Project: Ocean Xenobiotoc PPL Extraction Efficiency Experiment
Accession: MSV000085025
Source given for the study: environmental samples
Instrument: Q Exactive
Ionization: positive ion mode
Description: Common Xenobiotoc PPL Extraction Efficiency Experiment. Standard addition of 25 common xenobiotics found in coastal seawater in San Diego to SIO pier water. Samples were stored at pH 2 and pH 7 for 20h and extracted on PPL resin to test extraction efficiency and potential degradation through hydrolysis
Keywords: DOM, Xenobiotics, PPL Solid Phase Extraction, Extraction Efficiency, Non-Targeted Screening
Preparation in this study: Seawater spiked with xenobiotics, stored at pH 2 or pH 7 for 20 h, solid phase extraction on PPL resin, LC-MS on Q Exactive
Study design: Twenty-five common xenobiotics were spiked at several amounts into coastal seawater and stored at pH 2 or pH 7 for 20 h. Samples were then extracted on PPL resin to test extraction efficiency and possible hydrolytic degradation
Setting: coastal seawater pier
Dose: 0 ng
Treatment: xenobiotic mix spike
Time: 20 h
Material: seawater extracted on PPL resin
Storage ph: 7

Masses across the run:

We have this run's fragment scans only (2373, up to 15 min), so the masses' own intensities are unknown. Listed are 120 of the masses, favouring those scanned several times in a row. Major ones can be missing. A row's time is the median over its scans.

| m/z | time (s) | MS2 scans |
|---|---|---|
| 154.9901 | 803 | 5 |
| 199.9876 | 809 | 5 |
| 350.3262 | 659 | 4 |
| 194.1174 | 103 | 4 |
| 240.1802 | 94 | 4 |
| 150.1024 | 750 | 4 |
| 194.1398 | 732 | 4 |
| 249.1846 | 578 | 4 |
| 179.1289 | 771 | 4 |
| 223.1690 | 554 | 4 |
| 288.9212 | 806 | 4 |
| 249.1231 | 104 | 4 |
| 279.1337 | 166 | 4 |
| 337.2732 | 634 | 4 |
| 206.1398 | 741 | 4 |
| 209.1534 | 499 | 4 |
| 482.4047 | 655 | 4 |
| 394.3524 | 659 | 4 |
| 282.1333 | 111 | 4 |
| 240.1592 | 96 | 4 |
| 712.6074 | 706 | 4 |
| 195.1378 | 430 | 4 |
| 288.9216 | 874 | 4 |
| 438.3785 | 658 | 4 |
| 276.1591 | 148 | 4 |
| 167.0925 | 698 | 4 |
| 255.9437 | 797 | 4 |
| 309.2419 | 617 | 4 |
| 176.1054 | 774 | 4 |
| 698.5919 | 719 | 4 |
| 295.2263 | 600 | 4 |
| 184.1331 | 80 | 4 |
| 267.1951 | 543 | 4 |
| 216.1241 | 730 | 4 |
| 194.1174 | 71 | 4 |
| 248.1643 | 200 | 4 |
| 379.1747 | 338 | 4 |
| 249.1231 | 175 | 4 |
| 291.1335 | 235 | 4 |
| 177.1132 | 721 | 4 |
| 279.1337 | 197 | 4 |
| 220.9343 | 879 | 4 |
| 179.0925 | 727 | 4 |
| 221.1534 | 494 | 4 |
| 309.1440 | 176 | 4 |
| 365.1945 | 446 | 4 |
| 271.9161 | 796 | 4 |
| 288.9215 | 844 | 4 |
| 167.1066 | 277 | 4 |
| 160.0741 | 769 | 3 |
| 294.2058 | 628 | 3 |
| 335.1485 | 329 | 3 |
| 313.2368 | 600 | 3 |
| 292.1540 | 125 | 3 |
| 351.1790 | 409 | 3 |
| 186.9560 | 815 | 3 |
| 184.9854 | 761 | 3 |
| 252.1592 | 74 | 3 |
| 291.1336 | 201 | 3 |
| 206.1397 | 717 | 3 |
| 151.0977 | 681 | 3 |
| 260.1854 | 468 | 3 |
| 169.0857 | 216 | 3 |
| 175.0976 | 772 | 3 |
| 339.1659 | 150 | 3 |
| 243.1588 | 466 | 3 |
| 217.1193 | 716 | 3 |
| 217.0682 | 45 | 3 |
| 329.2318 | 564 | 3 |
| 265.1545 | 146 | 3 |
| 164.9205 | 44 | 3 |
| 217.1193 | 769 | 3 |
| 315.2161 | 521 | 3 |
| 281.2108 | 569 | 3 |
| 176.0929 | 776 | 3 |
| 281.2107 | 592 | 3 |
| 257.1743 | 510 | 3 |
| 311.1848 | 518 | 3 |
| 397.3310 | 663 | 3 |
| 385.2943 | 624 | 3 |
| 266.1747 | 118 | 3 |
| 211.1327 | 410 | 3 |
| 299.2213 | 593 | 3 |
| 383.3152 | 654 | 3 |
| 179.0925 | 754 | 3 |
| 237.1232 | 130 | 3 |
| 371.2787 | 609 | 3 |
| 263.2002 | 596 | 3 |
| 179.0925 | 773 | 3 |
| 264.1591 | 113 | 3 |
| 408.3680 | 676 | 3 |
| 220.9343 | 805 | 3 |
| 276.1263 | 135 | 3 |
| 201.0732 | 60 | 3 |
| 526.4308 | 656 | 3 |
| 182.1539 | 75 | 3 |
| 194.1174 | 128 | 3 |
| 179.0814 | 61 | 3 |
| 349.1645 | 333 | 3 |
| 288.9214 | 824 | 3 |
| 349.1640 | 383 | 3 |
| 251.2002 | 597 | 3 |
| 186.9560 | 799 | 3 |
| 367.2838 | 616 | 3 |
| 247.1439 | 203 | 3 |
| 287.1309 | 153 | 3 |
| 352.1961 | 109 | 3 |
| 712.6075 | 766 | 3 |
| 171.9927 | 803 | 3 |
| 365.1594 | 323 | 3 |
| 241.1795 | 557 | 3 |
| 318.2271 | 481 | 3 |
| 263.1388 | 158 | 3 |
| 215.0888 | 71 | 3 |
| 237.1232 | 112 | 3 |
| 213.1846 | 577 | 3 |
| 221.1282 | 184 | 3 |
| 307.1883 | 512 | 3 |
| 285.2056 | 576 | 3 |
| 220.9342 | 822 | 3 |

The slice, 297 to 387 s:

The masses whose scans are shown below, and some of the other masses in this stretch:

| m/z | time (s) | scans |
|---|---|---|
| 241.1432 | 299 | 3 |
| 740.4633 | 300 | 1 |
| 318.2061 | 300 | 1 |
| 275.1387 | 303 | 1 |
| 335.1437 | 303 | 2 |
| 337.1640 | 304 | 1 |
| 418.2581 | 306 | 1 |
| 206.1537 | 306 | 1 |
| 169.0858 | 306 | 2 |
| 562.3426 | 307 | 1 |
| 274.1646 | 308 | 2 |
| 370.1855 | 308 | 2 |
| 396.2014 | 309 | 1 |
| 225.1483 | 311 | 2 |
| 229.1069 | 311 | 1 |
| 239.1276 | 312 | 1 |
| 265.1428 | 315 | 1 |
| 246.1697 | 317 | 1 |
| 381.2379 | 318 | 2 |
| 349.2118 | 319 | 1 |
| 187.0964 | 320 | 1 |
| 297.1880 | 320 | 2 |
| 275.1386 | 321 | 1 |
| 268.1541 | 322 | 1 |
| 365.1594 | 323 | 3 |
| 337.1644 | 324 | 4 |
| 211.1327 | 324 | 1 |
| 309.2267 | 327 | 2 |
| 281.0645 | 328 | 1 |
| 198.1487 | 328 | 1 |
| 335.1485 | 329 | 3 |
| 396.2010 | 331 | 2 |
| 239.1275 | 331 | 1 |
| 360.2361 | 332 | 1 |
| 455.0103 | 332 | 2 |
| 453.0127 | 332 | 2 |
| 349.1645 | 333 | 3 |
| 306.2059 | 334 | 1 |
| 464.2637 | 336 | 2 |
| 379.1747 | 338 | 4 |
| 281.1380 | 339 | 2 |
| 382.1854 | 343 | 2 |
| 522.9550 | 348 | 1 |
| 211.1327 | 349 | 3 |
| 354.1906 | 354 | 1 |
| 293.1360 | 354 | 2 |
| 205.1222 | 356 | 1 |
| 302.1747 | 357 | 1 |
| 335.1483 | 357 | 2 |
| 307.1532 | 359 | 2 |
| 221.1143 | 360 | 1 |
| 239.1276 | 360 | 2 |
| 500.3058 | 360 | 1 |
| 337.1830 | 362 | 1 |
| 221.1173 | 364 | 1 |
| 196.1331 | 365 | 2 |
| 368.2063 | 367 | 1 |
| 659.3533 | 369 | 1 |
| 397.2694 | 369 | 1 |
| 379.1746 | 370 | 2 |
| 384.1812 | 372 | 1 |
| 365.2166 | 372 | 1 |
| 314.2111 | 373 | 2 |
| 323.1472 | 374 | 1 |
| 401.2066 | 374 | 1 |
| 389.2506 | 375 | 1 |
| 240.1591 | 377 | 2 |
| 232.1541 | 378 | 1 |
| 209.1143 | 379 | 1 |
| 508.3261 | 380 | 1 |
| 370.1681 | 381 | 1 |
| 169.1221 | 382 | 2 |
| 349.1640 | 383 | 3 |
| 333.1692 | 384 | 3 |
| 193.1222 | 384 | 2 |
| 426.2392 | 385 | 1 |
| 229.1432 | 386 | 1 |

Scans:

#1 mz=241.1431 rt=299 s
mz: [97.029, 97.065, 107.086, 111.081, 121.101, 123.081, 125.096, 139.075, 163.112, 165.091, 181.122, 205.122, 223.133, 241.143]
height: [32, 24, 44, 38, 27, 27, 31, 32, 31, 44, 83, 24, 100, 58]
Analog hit: 2-((1S)-1-Hydroxypentyl)-4-methoxy-2,3-dihydropyran-6-one | CCCCC(O)C1CC(OC)=CC(=O)O1 | [M+H]+ | delta +26.0157 | +C2H2. That gives C13H20O4 ([M+H]+). The link is tentative.
Assigned peaks:
  97.065 C6H9O+ loss of C7H12O3
  107.086 C8H11+ loss of C5H10O4
  111.081 C7H11O+ loss of C6H10O3
  123.081 C8H11O+ loss of C5H10O3
  125.096 C8H13O+ loss of C5H8O3
  139.075 C8H11O2+ loss of C5H10O2
  163.112 C11H15O+ loss of C2H6O3
  165.091 C10H13O2+ loss of C3H8O2
  181.122 C11H17O2+ loss of C2H4O2
  205.122 C13H17O2+ loss of 2 H2O
  223.133 C13H19O3+ loss of H2O
  241.143 C13H21O4+ precursor

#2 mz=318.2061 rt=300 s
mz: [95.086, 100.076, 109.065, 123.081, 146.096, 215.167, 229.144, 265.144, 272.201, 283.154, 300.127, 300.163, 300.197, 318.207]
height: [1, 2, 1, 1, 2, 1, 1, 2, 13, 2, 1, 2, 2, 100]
The ion is C19H28NO3+.

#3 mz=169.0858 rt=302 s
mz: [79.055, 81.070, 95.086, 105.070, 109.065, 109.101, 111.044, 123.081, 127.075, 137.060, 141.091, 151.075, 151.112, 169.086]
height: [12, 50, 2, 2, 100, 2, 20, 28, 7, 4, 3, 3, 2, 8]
Likely formula C9H12O3 ([M+H]+, ion C9H13O3+).
Candidates for C9H12O3 [M+H]+, with the chance of each:
  3-methyl-2-(3-oxobutyl)-2H-furan-5-one, CC(=O)CCC1OC(=O)C=C1C, p=22%
  3,5-dimethyl-5-(2-oxopropyl)furan-2-one, CC(=O)CC1(C)C=C(C)C(=O)O1, p=10%
  CC(=O)CCC1=C(C)COC1=O (in silico), p=5%
  not listed, p=63%
Assigned peaks:
  79.055 C6H7+ loss of C3H6O3
  81.070 C6H9+ loss of C3H4O3
  109.065 C7H9O+ loss of C2H4O2
  111.044 C6H7O2+ loss of C3H6O
  123.081 C8H11O+ loss of CH2O2
  127.075 C7H11O2+ loss of C2H2O
  137.060 C8H9O2+ loss of CH4O
  169.086 C9H13O3+ precursor

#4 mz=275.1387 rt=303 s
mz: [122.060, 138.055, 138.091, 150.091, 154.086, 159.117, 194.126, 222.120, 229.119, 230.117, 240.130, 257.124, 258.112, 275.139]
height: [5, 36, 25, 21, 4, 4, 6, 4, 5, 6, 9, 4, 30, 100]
Likely formula C15H18N2O3 ([M+H]+, ion C15H19N2O3+).
Assigned peaks:
  122.060 C7H8NO+ loss of C8H11NO2
  138.055 C7H8NO2+ loss of C8H11NO
  138.091 C8H12NO+ loss of C7H7NO2
  150.091 C9H12NO+ loss of C6H7NO2
  154.086 C8H12NO2+ loss of C7H7NO
  159.117 C12H15+ loss of C3H4N2O3
  230.117 C14H16NO2+ loss of CH3NO
  258.112 C15H16NO3+ loss of NH3
  275.139 C15H19N2O3+ precursor

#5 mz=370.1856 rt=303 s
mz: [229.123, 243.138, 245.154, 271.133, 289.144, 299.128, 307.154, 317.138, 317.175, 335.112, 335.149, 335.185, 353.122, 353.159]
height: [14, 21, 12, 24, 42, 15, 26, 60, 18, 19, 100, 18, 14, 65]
Likely formula C18H24O7 ([M+NH4]+, ion C18H28NO7+).
Assigned peaks:
  229.123 C15H17O2+
  245.154 C16H21O2+ loss of C2H7NO5
  271.133 C17H19O3+
  289.144 C17H21O4+
  299.128 C18H19O4+
  307.154 C17H23O5+ loss of CH5NO2
  317.138 C18H21O5+ loss of 2 H2O + NH3
  335.149 C18H23O6+ loss of H2O + NH3

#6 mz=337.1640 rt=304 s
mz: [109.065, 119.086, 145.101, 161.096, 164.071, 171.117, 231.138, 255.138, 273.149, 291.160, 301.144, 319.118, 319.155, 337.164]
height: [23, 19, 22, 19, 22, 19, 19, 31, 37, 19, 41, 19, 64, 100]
Likely formula C18H24O6 ([M+H]+, ion C18H25O6+).
Assigned peaks:
  109.065 C7H9O+
  119.086 C9H11+
  145.101 C11H13+ loss of C7H12O6
  161.096 C11H13O+ loss of C7H12O5
  171.117 C13H15+ loss of C5H10O6
  231.138 C15H19O2+ loss of C3H6O4
  255.138 C17H19O2+
  273.149 C17H21O3+ loss of CH2O2 + H2O
  291.160 C17H23O4+ loss of CH2O2
  301.144 C18H21O4+ loss of 2 H2O
  319.155 C18H23O5+ loss of H2O
  337.164 C18H25O6+ precursor

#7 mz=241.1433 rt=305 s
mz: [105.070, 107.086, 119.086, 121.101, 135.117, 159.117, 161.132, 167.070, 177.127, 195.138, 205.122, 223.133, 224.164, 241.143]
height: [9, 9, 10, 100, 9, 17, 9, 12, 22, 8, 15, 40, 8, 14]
Likely formula C13H20O4 ([M+H]+, ion C13H21O4+).
Assigned peaks:
  105.070 C8H9+ loss of C5H12O4
  107.086 C8H11+ loss of C5H10O4
  119.086 C9H11+ loss of C4H10O4
  135.117 C10H15+ loss of C3H6O4
  159.117 C12H15+
  161.132 C12H17+ loss of CH4O4
  167.070 C9H11O3+ loss of C4H10O
  177.127 C12H17O+ loss of CH2O2 + H2O
  195.138 C12H19O2+ loss of CH2O2
  205.122 C13H17O2+ loss of 2 H2O
  223.133 C13H19O3+ loss of H2O
  241.143 C13H21O4+ precursor

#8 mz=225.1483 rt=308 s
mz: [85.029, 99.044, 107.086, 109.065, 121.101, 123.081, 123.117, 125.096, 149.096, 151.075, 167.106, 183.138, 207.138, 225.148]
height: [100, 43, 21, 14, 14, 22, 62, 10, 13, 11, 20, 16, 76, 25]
The ion is C13H21O3+.
Assigned peaks:
  85.029 C4H5O2+ loss of C9H16O
  99.044 C5H7O2+ loss of C8H14O
  107.086 C8H11+ loss of C5H10O3
  109.065 C7H9O+ loss of C6H12O2
  123.081 C8H11O+ loss of C5H10O2
  123.117 C9H15+ loss of C4H6O3
  125.096 C8H13O+ loss of C5H8O2
  149.096 C10H13O+ loss of C3H8O2
  151.075 C9H11O2+ loss of C4H10O
  167.106 C10H15O2+ loss of C3H6O
  183.138 C11H19O2+ loss of C2H2O
  207.138 C13H19O2+ loss of H2O
  225.148 C13H21O3+ precursor

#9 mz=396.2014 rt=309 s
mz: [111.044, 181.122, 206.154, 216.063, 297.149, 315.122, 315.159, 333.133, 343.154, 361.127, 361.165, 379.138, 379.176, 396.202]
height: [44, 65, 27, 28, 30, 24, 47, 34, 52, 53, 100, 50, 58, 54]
The ion is C20H30NO7+.
Assigned peaks:
  111.044 C6H7O2+
  181.122 C11H17O2+
  206.154 C13H20NO+ loss of C7H10O6
  216.063 C9H12O6+•
  297.149 C19H21O3+
  315.159 C19H23O4+
  343.154 C20H23O5+ loss of 2 H2O + NH3
  361.165 C20H25O6+ loss of H2O + NH3
  379.176 C20H27O7+ loss of NH3
  396.202 C20H30NO7+ precursor

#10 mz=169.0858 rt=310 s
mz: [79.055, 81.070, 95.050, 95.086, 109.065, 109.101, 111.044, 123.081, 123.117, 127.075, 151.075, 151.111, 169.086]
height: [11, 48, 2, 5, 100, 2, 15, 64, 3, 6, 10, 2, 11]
The ion is C9H13O3+.
Assigned peaks:
  79.055 C6H7+ loss of C3H6O3
  81.070 C6H9+ loss of C3H4O3
  95.086 C7H11+ loss of C2H2O3
  109.065 C7H9O+ loss of C2H4O2
  111.044 C6H7O2+ loss of C3H6O
  123.081 C8H11O+ loss of CH2O2
  127.075 C7H11O2+ loss of C2H2O
  151.075 C9H11O2+ loss of H2O
  169.086 C9H13O3+ precursor

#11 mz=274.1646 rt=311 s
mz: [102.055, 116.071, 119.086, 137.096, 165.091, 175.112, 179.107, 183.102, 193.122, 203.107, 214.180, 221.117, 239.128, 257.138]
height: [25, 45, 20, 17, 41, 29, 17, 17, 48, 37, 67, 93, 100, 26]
The ion is C13H24NO5+.
Assigned peaks:
  119.086 C9H11+
  137.096 C9H13O+ loss of C4H11NO4
  165.091 C10H13O2+
  175.112 C12H15O+
  179.107 C11H15O2+
  183.102 C10H15O3+ loss of C3H9NO2
  193.122 C12H17O2+
  203.107 C13H15O2+
  221.117 C13H17O3+ loss of 2 H2O + NH3
  239.128 C13H19O4+ loss of H2O + NH3
  257.138 C13H21O5+ loss of NH3

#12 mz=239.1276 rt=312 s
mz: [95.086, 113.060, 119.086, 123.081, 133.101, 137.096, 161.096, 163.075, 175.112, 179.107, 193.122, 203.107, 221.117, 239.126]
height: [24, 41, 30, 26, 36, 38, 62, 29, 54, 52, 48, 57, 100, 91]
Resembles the [M+H-H2O]+ spectrum of artemisinin (CC1CCC2C(C)C(=O)OC3OC4(C)CCC1C32OO4, m/z 265.1434); the precursor differs by -C2H2. That gives C13H19O4+. The scaffold is a hypothesis.
Assigned peaks:
  95.086 C7H11+ loss of C6H8O4
  119.086 C9H11+ loss of C4H8O4
  123.081 C8H11O+ loss of C5H8O3
  137.096 C9H13O+ loss of C4H6O3
  161.096 C11H13O+ loss of C2H6O3
  163.075 C10H11O2+ loss of C3H8O2
  175.112 C12H15O+ loss of CH2O2 + H2O
  179.107 C11H15O2+ loss of C2H4O2
  193.122 C12H17O2+ loss of CH2O2
  203.107 C13H15O2+ loss of 2 H2O
  221.117 C13H17O3+ loss of H2O
  239.126 C13H19O4+ precursor

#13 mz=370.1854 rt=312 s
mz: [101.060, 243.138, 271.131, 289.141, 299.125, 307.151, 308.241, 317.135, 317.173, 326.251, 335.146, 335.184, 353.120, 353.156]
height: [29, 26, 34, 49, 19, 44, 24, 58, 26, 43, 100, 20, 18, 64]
Tentative composition C18H28NO7+. The call may need more than this one scan.

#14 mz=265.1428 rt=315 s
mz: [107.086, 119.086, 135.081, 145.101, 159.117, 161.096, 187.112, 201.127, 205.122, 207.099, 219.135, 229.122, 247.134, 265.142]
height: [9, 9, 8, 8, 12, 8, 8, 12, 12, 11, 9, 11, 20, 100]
Mass differences fit H2O to 247.134, 2 H2O to 229.122, C2H4O2 to 205.122, CH2O2 + H2O to 201.127. By mass alone: 161.096 C11H13O+, 159.117 C12H15+, 145.101 C11H13+, 135.081 C9H11O+, 119.086 C9H11+, 107.086 C8H11+.

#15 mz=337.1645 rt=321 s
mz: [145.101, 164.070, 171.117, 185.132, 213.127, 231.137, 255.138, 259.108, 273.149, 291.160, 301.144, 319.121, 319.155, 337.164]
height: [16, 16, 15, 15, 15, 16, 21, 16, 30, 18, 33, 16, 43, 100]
The ion is C18H25O6+.
Assigned peaks:
  145.101 C11H13+ loss of C7H12O6
  171.117 C13H15+ loss of C5H10O6
  185.132 C14H17+ loss of C4H8O6
  213.127 C15H17O+ loss of C3H8O5
  255.138 C17H19O2+
  273.149 C17H21O3+ loss of CH2O2 + H2O
  291.160 C17H23O4+ loss of CH2O2
  301.144 C18H21O4+ loss of 2 H2O
  319.155 C18H23O5+ loss of H2O
  337.164 C18H25O6+ precursor

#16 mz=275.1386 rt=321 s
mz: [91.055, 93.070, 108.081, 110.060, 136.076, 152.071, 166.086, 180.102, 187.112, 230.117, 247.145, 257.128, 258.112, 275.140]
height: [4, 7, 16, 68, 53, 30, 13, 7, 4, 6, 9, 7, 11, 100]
The ion is C15H19N2O3+.
Assigned peaks:
  91.055 C7H7+ loss of C8H12N2O3
  93.070 C7H9+ loss of C8H10N2O3
  108.081 C7H10N+ loss of C8H9NO3
  110.060 C6H8NO+ loss of C9H11NO2
  136.076 C8H10NO+ loss of C7H9NO2
  152.071 C8H10NO2+ loss of C7H9NO
  166.086 C9H12NO2+ loss of C6H7NO
  180.102 C10H14NO2+ loss of C5H5NO
  187.112 C13H15O+ loss of C2H4N2O2
  230.117 C14H16NO2+ loss of CH3NO
  247.145 C14H19N2O2+ loss of CO
  257.128 C15H17N2O2+ loss of H2O
  258.112 C15H16NO3+ loss of NH3
  275.140 C15H19N2O3+ precursor

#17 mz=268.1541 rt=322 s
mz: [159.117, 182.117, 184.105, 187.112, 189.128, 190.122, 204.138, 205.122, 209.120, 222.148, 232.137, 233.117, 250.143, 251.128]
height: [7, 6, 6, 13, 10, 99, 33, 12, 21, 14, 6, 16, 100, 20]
Likely formula C14H21NO4 ([M+H]+, ion C14H22NO4+).
Assigned peaks:
  159.117 C12H15+ loss of C2H7NO4
  182.117 C10H16NO2+ loss of C4H6O2
  187.112 C13H15O+
  189.128 C13H17O+ loss of CH5NO3
  190.122 C12H16NO+ loss of C2H6O3
  204.138 C13H18NO+ loss of CH2O2 + H2O
  205.122 C13H17O2+ loss of CH5NO2
  233.117 C14H17O3+ loss of H2O + NH3
  251.128 C14H19O4+ loss of NH3

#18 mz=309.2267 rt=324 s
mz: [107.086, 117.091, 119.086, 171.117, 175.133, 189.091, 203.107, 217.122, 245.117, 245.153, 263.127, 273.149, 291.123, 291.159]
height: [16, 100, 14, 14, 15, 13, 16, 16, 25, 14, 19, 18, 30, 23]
Likely formula C15H32O6 ([M+H]+, ion C15H33O6+).
Assigned peaks:
  107.086 C8H11+
  117.091 C6H13O2+ loss of C9H20O4
  119.086 C9H11+
  175.133 C9H19O3+ loss of C6H14O3

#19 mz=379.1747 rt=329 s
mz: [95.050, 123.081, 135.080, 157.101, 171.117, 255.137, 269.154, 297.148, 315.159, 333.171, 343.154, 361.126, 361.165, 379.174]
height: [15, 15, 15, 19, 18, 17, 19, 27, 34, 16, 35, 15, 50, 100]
Likely formula C20H26O7 ([M+H]+, ion C20H27O7+).
Assigned peaks:
  95.050 C6H7O+
  123.081 C8H11O+
  135.080 C9H11O+
  157.101 C12H13+
  171.117 C13H15+
  269.154 C18H21O2+ loss of C2H6O5
  297.148 C19H21O3+
  315.159 C19H23O4+ loss of CH2O2 + H2O
  333.171 C19H25O5+ loss of CH2O2
  343.154 C20H23O5+ loss of 2 H2O
  361.165 C20H25O6+ loss of H2O
  379.174 C20H27O7+ precursor

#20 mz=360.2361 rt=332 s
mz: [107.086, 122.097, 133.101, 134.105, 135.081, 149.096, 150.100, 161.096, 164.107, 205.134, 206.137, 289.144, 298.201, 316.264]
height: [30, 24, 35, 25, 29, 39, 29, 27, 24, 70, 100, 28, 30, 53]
Tentative composition C21H31N2O3+. What was isolated is the M+1 isotope of that ion.

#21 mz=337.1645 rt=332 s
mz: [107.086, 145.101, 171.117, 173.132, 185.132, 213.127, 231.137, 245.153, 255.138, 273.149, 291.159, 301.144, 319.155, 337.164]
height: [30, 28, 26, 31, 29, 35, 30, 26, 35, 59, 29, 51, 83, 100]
Likely formula C18H24O6 ([M+H]+, ion C18H25O6+).
Assigned peaks:
  107.086 C8H11+
  145.101 C11H13+ loss of C7H12O6
  171.117 C13H15+ loss of C5H10O6
  173.132 C13H17+ loss of C5H8O6
  185.132 C14H17+ loss of C4H8O6
  213.127 C15H17O+ loss of C3H8O5
  255.138 C17H19O2+
  273.149 C17H21O3+ loss of CH2O2 + H2O
  291.159 C17H23O4+ loss of CH2O2
  301.144 C18H21O4+ loss of 2 H2O
  319.155 C18H23O5+ loss of H2O
  337.164 C18H25O6+ precursor

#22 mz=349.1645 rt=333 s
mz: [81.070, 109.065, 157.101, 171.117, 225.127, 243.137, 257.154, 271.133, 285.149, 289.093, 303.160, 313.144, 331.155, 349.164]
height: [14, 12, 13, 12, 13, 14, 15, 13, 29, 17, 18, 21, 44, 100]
Likely formula C19H24O6 ([M+H]+, ion C19H25O6+).
Assigned peaks:
  81.070 C6H9+
  109.065 C7H9O+
  157.101 C12H13+ loss of C7H12O6
  171.117 C13H15+ loss of C6H10O6
  225.127 C16H17O+ loss of C3H8O5
  257.154 C17H21O2+ loss of C2H4O4
  271.133 C17H19O3+ loss of C2H6O3
  285.149 C18H21O3+ loss of CH2O2 + H2O
  303.160 C18H23O4+ loss of CH2O2
  313.144 C19H21O4+ loss of 2 H2O
  331.155 C19H23O5+ loss of H2O
  349.164 C19H25O6+ precursor

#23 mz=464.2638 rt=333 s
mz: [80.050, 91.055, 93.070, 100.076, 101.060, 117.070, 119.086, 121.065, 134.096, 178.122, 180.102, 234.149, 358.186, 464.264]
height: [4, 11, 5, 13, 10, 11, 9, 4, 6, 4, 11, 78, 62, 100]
The ion is C25H38NO7+.
Assigned peaks:
  80.050 C5H6N+
  91.055 C7H7+
  93.070 C7H9+
  100.076 C5H10NO+
  101.060 C5H9O2+
  117.070 C9H9+
  119.086 C9H11+
  121.065 C8H9O+
  134.096 C9H12N+
  178.122 C11H16NO+
  180.102 C10H14NO2+
  234.149 C14H20NO2+
  464.264 C25H38NO7+ precursor

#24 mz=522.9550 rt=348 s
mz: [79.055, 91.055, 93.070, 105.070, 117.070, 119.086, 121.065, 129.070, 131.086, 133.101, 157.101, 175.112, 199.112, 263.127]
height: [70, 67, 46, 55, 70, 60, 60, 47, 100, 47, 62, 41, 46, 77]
By mass alone: 157.101 C12H13+, 131.086 C10H11+, 129.070 C10H9+, 121.065 C8H9O+, 119.086 C9H11+, 117.070 C9H9+, 105.070 C8H9+, 93.070 C7H9+, 91.055 C7H7+, 79.055 C6H7+. Commonly read as 91.055 (benzyl or tropylium), though other structures fit.

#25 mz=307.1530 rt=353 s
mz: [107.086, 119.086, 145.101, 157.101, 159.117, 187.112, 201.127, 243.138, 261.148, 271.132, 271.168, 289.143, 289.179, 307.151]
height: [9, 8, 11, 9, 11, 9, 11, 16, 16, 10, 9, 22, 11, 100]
Mass differences fit H2O to 289.143, CH2O2 to 261.148, CH2O2 + H2O to 243.138, C6H10O5 to 145.101. By mass alone: 145.101 C11H13+, 119.086 C9H11+, 107.086 C8H11+.

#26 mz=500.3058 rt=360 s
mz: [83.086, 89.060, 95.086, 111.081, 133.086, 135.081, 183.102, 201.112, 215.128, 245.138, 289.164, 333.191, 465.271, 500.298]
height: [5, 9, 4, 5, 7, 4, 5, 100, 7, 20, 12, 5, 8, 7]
Likely formula C22H42O11 ([M+NH4]+, ion C22H46NO11+).
Assigned peaks:
  83.086 C6H11+
  89.060 C4H9O2+
  95.086 C7H11+
  111.081 C7H11O+
  135.081 C9H11O+
  183.102 C10H15O3+
  201.112 C10H17O4+
  215.128 C11H19O4+
  465.271 C22H41O10+ loss of H2O + NH3

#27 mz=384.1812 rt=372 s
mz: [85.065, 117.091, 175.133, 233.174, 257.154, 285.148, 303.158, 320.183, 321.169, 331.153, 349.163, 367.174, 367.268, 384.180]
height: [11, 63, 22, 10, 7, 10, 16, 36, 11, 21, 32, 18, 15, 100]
By mass alone: 117.091 C6H13O2+, 85.065 C5H9O+.

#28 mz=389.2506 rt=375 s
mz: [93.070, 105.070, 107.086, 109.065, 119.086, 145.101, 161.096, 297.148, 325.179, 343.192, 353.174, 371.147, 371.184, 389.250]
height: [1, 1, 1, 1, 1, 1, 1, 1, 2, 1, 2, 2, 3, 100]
By mass alone: 145.101 C11H13+, 119.086 C9H11+, 109.065 C7H9O+, 107.086 C8H11+, 105.070 C8H9+, 93.070 C7H9+.

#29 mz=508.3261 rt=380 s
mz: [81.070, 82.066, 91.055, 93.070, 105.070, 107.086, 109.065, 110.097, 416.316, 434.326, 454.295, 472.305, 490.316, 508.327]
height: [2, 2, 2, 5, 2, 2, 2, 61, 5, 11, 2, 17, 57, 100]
Likely formula C28H45NO7 ([M+H]+, ion C28H46NO7+).

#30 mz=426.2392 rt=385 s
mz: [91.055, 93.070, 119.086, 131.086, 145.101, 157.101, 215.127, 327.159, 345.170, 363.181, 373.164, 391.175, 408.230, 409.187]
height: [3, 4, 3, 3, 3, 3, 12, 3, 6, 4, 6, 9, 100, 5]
Mass differences fit H2O to 408.230. Ranked ion formulas (unconfirmed): C24H32N3O4+ 0.58. If right, neutral C24H31N3O4, [M+H]+.

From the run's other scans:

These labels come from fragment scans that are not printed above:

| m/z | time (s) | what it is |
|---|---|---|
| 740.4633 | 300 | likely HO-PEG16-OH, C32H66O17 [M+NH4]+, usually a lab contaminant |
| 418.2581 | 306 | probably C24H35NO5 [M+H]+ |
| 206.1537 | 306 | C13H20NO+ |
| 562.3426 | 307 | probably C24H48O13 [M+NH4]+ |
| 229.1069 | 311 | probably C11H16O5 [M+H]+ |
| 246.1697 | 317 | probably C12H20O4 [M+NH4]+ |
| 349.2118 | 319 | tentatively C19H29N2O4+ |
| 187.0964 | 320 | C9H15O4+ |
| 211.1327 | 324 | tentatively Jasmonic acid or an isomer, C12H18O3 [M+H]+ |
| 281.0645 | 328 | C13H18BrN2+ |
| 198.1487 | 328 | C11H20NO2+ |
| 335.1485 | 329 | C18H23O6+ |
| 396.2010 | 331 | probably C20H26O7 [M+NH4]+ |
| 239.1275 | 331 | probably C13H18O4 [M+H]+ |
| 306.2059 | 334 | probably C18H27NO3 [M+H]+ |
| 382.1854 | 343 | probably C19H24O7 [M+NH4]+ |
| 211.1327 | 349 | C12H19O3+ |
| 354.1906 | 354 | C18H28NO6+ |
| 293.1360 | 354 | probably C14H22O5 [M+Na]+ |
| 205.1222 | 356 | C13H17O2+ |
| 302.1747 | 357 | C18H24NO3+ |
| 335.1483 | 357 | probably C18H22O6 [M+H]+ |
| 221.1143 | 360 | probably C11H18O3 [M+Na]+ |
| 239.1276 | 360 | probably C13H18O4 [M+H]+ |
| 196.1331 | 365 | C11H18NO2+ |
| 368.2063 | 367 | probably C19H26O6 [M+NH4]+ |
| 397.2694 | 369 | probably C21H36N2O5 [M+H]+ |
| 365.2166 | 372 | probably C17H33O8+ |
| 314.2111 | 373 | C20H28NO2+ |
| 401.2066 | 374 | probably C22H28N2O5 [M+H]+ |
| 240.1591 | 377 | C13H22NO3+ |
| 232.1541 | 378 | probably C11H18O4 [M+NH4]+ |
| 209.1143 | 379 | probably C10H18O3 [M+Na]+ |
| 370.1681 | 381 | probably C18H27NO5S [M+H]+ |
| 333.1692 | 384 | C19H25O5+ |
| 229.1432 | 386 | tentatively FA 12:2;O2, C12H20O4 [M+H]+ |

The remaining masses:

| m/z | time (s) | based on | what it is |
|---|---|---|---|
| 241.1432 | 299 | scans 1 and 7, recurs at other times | probably C13H20O4 [M+H]+ (perhaps background, or a peak's tail) |
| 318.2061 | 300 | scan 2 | probably C19H28NO3+ |
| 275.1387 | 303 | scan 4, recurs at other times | probably C15H18N2O3 [M+H]+ (perhaps background, or a peak's tail) |
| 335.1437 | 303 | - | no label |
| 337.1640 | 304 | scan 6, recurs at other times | probably C18H24O6 [M+H]+ (perhaps background, or a peak's tail) |
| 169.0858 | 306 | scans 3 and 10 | probably C9H12O3 [M+H]+ |
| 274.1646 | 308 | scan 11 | C13H24NO5+ |
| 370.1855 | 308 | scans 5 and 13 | probably C18H24O7 [M+NH4]+ |
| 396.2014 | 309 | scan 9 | C20H30NO7+ |
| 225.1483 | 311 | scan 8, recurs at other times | C13H21O3+ (perhaps background, or a peak's tail) |
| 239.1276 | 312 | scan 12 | C13H19O4+ |
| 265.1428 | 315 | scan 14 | no label |
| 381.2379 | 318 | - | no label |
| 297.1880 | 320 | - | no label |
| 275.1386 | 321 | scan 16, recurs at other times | C15H19N2O3+ (perhaps background, or a peak's tail) |
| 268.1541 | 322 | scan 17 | probably C14H21NO4 [M+H]+ |
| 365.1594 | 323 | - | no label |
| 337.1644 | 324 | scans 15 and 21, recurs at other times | probably C18H24O6 [M+H]+ (perhaps background, or a peak's tail) |
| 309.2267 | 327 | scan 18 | probably C15H32O6 [M+H]+ |
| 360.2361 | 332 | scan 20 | perhaps an isotope peak of C21H31N2O3+ |
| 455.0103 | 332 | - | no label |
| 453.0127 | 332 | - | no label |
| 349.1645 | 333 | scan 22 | probably C19H24O6 [M+H]+ |
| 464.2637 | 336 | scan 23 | C25H38NO7+ |
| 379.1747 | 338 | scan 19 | probably C20H26O7 [M+H]+ |
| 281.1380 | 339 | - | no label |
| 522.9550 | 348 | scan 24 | no label |
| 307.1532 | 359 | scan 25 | no label |
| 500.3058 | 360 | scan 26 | probably C22H42O11 [M+NH4]+ |
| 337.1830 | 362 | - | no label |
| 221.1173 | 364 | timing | probably [M+H-H2O]+ of the molecule that gives 239.1276 (C13H18O4) |
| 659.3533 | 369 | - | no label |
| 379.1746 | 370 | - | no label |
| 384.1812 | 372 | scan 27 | no label |
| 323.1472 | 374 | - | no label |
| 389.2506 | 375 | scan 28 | no label |
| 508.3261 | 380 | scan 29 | probably C28H45NO7 [M+H]+ |
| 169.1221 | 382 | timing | probably [M+H-H2O]+ of the molecule that gives 209.1143 (C10H18O3) |
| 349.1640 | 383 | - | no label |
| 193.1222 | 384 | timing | probably [M+H-2H2O]+ of the molecule that gives 229.1432 (tentatively FA 12:2;O2) |
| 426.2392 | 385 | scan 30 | no label |

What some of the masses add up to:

- At 360 s, 2 masses probably come from one molecule, C13H18O4: 239.1276 [M+H]+ and 221.1173 [M+H-H2O]+.
- At 379 s, 2 masses probably come from one molecule, C10H18O3: 209.1143 [M+Na]+ and 169.1221 [M+H-H2O]+.
- At 386 s, 2 masses probably come from one molecule, tentatively FA 12:2;O2 (C12H20O4): 229.1432 [M+H]+ and 193.1222 [M+H-2H2O]+.